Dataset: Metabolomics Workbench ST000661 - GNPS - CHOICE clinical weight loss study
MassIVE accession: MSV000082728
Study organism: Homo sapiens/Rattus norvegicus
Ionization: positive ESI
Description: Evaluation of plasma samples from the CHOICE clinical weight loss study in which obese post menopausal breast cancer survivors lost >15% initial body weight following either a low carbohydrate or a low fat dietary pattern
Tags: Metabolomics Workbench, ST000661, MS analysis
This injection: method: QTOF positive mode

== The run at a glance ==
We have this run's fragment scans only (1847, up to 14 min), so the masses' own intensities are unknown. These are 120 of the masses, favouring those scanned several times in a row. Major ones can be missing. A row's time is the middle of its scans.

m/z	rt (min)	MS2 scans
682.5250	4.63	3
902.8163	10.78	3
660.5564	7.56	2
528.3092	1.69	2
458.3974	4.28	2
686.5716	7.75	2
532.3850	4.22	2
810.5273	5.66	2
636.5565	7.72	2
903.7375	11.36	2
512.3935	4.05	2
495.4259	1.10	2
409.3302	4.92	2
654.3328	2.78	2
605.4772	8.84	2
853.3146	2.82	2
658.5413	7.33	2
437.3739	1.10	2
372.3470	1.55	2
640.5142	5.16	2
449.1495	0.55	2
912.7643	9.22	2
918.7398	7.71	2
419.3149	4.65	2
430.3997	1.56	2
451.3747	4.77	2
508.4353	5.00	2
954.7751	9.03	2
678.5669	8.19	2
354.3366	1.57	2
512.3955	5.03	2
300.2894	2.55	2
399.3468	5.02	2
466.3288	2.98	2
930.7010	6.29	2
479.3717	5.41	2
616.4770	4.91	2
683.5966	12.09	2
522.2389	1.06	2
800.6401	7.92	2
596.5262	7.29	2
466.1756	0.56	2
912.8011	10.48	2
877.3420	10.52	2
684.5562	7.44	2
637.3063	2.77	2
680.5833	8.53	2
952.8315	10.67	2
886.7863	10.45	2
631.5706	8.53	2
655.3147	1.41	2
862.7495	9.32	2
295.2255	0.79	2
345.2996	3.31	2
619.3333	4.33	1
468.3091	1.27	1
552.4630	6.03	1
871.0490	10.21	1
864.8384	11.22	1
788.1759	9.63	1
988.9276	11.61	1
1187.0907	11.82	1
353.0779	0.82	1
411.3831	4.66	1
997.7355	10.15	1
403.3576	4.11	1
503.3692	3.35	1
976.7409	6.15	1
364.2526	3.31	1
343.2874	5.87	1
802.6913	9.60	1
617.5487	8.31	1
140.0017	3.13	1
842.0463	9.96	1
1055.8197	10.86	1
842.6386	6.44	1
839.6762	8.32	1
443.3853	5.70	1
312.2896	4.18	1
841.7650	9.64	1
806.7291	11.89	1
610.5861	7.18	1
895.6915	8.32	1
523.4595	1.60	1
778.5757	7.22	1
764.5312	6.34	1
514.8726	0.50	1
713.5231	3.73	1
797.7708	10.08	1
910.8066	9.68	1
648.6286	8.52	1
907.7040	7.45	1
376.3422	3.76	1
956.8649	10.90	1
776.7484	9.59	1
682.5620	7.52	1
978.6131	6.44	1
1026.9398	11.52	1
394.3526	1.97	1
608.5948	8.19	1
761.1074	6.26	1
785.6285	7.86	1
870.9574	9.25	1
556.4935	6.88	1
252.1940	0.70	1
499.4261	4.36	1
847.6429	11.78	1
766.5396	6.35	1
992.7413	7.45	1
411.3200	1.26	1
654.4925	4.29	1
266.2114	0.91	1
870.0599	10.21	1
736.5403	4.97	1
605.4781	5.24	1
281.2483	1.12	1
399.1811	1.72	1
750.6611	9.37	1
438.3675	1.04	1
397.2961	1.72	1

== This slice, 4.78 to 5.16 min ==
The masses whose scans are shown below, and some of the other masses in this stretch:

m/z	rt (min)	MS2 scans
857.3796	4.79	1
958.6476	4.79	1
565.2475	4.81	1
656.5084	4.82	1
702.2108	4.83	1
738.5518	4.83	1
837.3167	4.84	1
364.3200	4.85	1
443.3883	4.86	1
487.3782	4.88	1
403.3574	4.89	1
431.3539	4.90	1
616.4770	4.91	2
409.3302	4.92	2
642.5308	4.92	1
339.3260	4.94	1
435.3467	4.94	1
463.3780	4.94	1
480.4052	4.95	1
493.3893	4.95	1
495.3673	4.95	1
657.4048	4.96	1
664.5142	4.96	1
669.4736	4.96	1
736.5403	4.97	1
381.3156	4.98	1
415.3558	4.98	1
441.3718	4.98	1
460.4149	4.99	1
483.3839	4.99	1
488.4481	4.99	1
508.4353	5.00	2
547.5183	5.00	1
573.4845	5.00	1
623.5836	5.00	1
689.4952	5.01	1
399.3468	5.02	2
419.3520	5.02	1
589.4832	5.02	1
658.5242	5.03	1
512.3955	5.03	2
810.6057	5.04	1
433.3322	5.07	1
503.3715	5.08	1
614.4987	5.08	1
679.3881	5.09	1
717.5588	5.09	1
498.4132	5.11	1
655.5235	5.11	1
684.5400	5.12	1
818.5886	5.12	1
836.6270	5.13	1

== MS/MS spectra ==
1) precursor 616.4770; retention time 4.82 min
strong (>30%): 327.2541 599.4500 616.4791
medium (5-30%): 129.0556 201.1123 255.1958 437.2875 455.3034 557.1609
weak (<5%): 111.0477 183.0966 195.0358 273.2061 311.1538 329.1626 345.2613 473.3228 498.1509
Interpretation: Tentative composition C34H66NO8+. Estimated probability 0.59.
Chance of each structure for C34H62O8 [M+NH4]+:
  CCCCCCCCCOC(=O)CCCCC(=O)OCCCCOC(=O)CCCCC(=O)OCCCCCCCCC (in silico): 7%
  CC(C)CCCCCCOC(=O)CCCCC(=O)OCCCCOC(=O)CCCCC(=O)OCCCCCCC(C)C (in silico): 3%
  other: 90%
Annotated peaks:
  616.4791 precursor
  599.4500 C34H63O8+
  327.2541 C19H35O4+
  273.2061 C15H29O4+
  255.1958 C15H27O3+
  201.1123 C10H17O4+
  129.0556 C6H9O3+

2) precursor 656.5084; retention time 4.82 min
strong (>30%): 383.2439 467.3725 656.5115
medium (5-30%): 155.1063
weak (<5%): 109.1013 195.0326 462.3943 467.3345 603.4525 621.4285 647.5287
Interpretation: Tentative composition C37H70NO8+.
Annotated peaks:
  656.5115 precursor
  467.3725 C28H51O5+
  383.2439 C21H35O6+
  155.1063 C9H15O2+

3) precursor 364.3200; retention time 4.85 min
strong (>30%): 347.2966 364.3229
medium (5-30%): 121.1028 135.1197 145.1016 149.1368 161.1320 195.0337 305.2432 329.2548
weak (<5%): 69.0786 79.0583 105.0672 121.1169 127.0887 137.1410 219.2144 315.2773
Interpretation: Tentative composition C23H42NO2+. Estimated probability 0.84.
Annotated peaks:
  364.3229 precursor
  347.2966 C23H39O2+
  161.1320 C12H17+
  145.1016 C11H13+

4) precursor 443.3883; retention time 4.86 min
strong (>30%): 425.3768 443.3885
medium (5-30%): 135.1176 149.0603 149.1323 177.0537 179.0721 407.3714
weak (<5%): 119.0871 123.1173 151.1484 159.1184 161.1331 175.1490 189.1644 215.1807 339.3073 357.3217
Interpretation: Likely formula C30H50O2 ([M+H]+, ion C30H51O2+). Estimated probability 0.73.
Annotated peaks:
  443.3885 precursor
  425.3768 C30H49O+
  339.3073 C25H39+
  215.1807 C16H23+
  189.1644 C14H21+
  175.1490 C13H19+
  161.1331 C12H17+
  151.1484 C11H19+
  149.1323 C11H17+
  149.0603 C9H9O2+
  135.1176 C10H15+
  123.1173 C9H15+

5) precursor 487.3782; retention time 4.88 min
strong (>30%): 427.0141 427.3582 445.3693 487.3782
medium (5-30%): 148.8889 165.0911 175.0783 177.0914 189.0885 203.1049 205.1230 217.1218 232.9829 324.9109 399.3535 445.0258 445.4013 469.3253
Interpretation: Tentative composition C31H51O4+. A better scan would help confirm this.

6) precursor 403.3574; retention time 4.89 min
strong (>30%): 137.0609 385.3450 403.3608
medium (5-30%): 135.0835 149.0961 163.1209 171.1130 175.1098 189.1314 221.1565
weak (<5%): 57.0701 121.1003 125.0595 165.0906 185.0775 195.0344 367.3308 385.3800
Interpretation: Likely formula C27H46O2 ([M+H]+, ion C27H47O2+). Estimated probability 0.71.
Chance of each structure for C27H46O2 [M+H]+:
  25-Hydroxycholesterol, CC(CCCC(C)(C)O)C1CCC2C3CC=C4CC(O)CCC4(C)C3CCC12C: 28%
  20S-Hydroxycholesterol, CC(C)CCCC(C)(O)C1CCC2C3CC=C4CC(O)CCC4(C)C3CCC21C: 10%
  delta-Tocopherol, Cc1cc(O)cc2c1OC(C)(CCCC(C)CCCC(C)CCCC(C)C)CC2: 5%
  other: 57%
Annotated peaks:
  403.3608 precursor
  385.3450 C27H45O+
  165.0906 C10H13O2+
  149.0961 C10H13O+
  137.0609 C8H9O2+
  125.0595 C7H9O2+
  57.0701 C4H9+

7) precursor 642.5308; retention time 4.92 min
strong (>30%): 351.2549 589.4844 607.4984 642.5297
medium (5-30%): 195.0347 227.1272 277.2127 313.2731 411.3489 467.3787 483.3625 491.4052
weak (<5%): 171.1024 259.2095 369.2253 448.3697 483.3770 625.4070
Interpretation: Likely formula C37H68O7 ([M+NH4]+, ion C37H72NO7+). Estimated probability 0.89.
Annotated peaks:
  642.5297 precursor
  607.4984 C37H67O6+
  589.4844 C37H65O5+
  411.3489 C25H47O4+
  351.2549 C21H35O4+
  313.2731 C19H37O3+
  227.1272 C12H19O4+
  171.1024 C9H15O3+

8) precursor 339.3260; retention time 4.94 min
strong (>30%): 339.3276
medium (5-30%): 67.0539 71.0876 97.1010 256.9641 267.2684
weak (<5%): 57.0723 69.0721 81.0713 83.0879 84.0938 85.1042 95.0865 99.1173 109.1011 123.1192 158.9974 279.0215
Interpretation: Composition C22H43O2+; not identified further. Estimated probability 0.97. Class: Fatty Acyls.
Annotated peaks:
  339.3276 precursor
  267.2684 C18H35O+
  109.1011 C8H13+
  99.1173 C7H15+
  97.1010 C7H13+
  95.0865 C7H11+
  67.0539 C5H7+

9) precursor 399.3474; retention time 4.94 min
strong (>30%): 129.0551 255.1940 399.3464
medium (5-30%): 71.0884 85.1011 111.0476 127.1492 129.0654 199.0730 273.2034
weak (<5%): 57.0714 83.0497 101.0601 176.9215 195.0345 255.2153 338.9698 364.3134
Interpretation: Small ions: 127.1492 C9H19+, 85.1011 C6H13+.

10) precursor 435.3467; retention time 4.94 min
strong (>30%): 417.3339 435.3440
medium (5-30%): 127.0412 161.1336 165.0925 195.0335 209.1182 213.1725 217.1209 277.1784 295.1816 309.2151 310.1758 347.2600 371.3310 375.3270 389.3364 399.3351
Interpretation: Losses from the precursor: C2H4O2 to 375.3270, CH2O2 + H2O to 371.3310. Small ions: 165.0925 C10H13O2+, 161.1336 C12H17+.

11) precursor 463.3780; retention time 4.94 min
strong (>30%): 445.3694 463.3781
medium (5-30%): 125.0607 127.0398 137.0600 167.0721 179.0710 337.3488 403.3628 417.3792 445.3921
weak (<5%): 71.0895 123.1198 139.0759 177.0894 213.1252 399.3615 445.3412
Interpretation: Composition C29H51O4+; not identified further. A better scan would help confirm this.

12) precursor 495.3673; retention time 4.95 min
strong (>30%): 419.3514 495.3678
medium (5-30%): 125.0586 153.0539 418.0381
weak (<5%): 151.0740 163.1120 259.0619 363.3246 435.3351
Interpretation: Tentative composition C29H51O6+. A better scan would help confirm this. Estimated probability 0.67.
Annotated peaks:
  495.3678 precursor
  419.3514 C27H47O3+
  363.3246 C24H43O2+

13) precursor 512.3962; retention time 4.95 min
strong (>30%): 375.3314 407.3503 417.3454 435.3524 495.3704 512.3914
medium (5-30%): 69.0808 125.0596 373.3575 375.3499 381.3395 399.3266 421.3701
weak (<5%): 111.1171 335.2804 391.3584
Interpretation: Tentative composition C29H54NO6+. A better scan would help confirm this. Estimated probability 0.80.
Annotated peaks:
  512.3914 precursor
  495.3704 C29H51O6+
  421.3701 C27H49O3+
  399.3266 C27H43O2+
  391.3584 C26H47O2+
  375.3499 C22H47O4+
  335.2804 C18H39O5+
  125.0596 C7H9O2+

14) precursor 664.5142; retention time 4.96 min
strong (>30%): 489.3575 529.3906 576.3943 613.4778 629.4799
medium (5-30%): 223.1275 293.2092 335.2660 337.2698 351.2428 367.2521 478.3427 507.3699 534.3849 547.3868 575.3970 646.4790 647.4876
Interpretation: Tentative composition C39H70NO7+. Another ion of the same compound would help confirm this. Estimated probability 0.78.
Annotated peaks:
  647.4876 C39H67O7+
  646.4790 C39H66O7+•
  629.4799 C39H65O6+
  547.3868 C32H53NO6+•
  507.3699 C30H51O6+
  489.3575 C30H49O5+
  351.2428 C20H33NO4+•

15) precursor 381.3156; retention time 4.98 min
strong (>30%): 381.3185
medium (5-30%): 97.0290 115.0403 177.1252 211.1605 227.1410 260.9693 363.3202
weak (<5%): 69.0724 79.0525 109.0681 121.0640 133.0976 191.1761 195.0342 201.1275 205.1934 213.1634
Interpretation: Tentative composition C27H41O+. The call may need more than this one scan.

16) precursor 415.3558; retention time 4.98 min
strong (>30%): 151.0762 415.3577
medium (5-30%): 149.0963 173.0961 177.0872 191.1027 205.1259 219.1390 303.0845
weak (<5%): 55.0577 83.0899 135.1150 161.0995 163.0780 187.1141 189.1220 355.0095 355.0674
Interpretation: Tentative composition C28H47O2+. Estimated probability 0.83. Class: Prenol lipids. A better scan would help confirm this.
Chance of each structure for C28H46O2 [M+H]+:
  CC(C)=CCCC(C)CCCC(C)CCCC1(C)CCc2cc(O)c(C)c(C)c2O1: 20%
  CC(C)=CCCC(C)CCCC(C)CCCC1(C)CCc2c(C)c(O)cc(C)c2O1: 9%
  other: 71%
Annotated peaks:
  415.3577 precursor
  219.1390 C14H19O2+
  173.0961 C12H13O+
  151.0762 C9H11O2+
  149.0963 C10H13O+

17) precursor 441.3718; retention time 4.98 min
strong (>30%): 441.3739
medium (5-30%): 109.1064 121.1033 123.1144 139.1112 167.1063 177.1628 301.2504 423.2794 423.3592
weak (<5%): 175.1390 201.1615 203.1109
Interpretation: Tentative composition C30H49O2+.

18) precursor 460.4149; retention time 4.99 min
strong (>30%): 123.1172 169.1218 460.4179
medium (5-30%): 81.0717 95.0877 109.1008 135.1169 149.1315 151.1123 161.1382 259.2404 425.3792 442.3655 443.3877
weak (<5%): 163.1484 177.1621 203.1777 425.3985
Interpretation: Composition C30H54NO2+; not identified further. Estimated probability 1.00.
Annotated peaks:
  460.4179 precursor
  443.3877 C30H51O2+
  425.3792 C30H49O+
  169.1218 C10H17O2+
  163.1484 C12H19+
  151.1123 C10H15O+
  135.1169 C10H15+
  123.1172 C9H15+
  109.1008 C8H13+

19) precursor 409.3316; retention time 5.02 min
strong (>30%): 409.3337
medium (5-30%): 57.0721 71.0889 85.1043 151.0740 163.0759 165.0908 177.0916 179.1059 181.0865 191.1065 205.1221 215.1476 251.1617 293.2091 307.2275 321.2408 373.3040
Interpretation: Tentative composition C25H45O4+. A better scan would help confirm this.

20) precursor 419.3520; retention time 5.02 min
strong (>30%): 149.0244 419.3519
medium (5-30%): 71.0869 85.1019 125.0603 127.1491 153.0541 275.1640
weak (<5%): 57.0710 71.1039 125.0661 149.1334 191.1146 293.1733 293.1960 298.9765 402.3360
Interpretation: Tentative composition C27H47O3+. A better scan would help confirm this.

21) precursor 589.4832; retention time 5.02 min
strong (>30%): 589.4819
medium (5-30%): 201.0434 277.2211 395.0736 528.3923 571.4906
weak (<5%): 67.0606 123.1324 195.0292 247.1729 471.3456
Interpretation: Tentative composition C37H65O5+. A better scan would help confirm this.

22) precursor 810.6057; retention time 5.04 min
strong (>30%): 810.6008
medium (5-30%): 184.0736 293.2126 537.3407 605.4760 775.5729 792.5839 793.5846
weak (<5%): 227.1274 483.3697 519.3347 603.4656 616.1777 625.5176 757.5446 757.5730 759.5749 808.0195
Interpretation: Losses from the precursor: NH3 to 793.5846, H2O + NH3 to 775.5729.

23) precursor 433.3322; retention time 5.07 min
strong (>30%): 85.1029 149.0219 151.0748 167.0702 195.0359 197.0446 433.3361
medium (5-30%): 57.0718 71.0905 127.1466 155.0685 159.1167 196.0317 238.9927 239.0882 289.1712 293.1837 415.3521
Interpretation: Tentative composition C27H45O4+.

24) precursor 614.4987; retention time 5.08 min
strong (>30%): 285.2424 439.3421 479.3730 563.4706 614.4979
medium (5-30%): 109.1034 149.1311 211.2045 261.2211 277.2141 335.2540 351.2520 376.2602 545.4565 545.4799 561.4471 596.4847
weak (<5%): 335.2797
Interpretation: Likely formula C35H64O7 ([M+NH4]+, ion C35H68NO7+).

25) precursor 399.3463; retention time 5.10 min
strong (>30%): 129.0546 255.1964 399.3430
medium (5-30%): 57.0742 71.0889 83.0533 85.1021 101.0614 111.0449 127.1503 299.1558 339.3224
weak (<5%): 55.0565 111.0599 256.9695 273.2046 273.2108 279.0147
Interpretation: Candidate ion formulas, none certain: C24H47O4+ 0.72. If right, neutral C24H46O4, [M+H]+. If C24H47O4+: assigned ions: 255.1964 C15H27O3+, 129.0546 C6H9O3+, 111.0449 C6H7O2+, 85.1021 C6H13+.

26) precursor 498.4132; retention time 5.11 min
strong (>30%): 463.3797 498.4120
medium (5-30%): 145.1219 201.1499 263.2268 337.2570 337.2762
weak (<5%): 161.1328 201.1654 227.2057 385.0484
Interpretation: Likely formula C29H52O5 ([M+NH4]+, ion C29H56NO5+). Estimated probability 0.97. Class: Glycerolipids.
Annotated peaks:
  498.4120 precursor
  463.3797 C29H51O4+
  337.2762 C21H37O3+
  201.1499 C11H21O3+
  145.1219 C8H17O2+

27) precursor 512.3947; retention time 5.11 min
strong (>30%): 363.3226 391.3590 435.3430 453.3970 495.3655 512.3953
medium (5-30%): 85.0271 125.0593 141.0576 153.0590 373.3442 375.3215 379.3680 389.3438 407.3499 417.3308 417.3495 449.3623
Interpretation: Composition C29H54NO6+; not identified further. A better scan would help confirm this.

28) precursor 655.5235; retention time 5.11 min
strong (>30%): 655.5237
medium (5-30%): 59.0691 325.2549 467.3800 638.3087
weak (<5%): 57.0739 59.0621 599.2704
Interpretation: Tentative composition C37H71N2O7+. Another ion of the same compound would help confirm this.

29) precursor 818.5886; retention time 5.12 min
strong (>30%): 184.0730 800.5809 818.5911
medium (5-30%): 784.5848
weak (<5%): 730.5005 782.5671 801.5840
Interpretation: A weak lead: PC 36:2;O2, C44H84NO10P, [M+H]+. Estimated probability 0.56.
Annotated peaks:
  818.5911 precursor
  800.5809 C44H83NO9P+
  782.5671 C44H81NO8P+
  730.5005 C39H73NO9P+
  184.0730 C5H15NO4P+

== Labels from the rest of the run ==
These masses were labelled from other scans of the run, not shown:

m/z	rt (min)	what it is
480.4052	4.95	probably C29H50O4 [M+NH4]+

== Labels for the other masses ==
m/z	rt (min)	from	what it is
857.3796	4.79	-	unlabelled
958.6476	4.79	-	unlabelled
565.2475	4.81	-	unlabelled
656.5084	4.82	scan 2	tentatively C37H70NO8+
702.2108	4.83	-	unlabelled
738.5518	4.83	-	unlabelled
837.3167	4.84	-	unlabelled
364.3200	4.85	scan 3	tentatively C23H42NO2+
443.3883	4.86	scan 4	probably C30H50O2 [M+H]+
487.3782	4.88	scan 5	tentatively C31H51O4+
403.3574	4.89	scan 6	probably C27H46O2 [M+H]+
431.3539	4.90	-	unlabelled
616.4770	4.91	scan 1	tentatively C34H66NO8+
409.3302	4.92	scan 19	tentatively C25H45O4+
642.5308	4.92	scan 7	probably C37H68O7 [M+NH4]+
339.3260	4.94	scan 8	C22H43O2+
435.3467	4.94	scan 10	unlabelled
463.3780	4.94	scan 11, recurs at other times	probably C29H51O4+ (perhaps background, or a peak's tail)
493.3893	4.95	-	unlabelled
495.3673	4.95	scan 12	tentatively C29H51O6+
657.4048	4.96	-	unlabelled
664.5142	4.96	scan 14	tentatively C39H70NO7+
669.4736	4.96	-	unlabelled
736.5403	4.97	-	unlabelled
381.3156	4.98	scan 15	tentatively C27H41O+
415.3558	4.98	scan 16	tentatively C28H47O2+
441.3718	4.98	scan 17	tentatively C30H49O2+
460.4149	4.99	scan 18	C30H54NO2+
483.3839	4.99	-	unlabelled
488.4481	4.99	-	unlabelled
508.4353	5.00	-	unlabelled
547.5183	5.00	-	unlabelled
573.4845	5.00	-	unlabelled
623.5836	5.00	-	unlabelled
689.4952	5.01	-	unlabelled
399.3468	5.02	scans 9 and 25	unlabelled
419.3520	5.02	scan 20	tentatively C27H47O3+
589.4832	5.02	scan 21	tentatively C37H65O5+
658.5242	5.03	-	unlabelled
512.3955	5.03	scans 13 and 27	tentatively C29H54NO6+
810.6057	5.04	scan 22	unlabelled
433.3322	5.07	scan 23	tentatively C27H45O4+
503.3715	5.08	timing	probably [M+Na]+ of the molecule that gives 498.4132 (C29H52O5)
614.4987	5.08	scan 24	probably C35H64O7 [M+NH4]+
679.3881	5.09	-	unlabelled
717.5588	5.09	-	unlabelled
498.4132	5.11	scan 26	probably C29H52O5 [M+NH4]+
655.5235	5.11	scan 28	tentatively C37H71N2O7+
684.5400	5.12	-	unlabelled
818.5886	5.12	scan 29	tentatively PC 36:2;O2, C44H84NO10P [M+H]+
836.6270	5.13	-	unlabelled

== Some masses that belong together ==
- At 5.11 min, 2 masses probably come from one molecule, C29H52O5: 498.4132 [M+NH4]+ and 503.3715 [M+Na]+.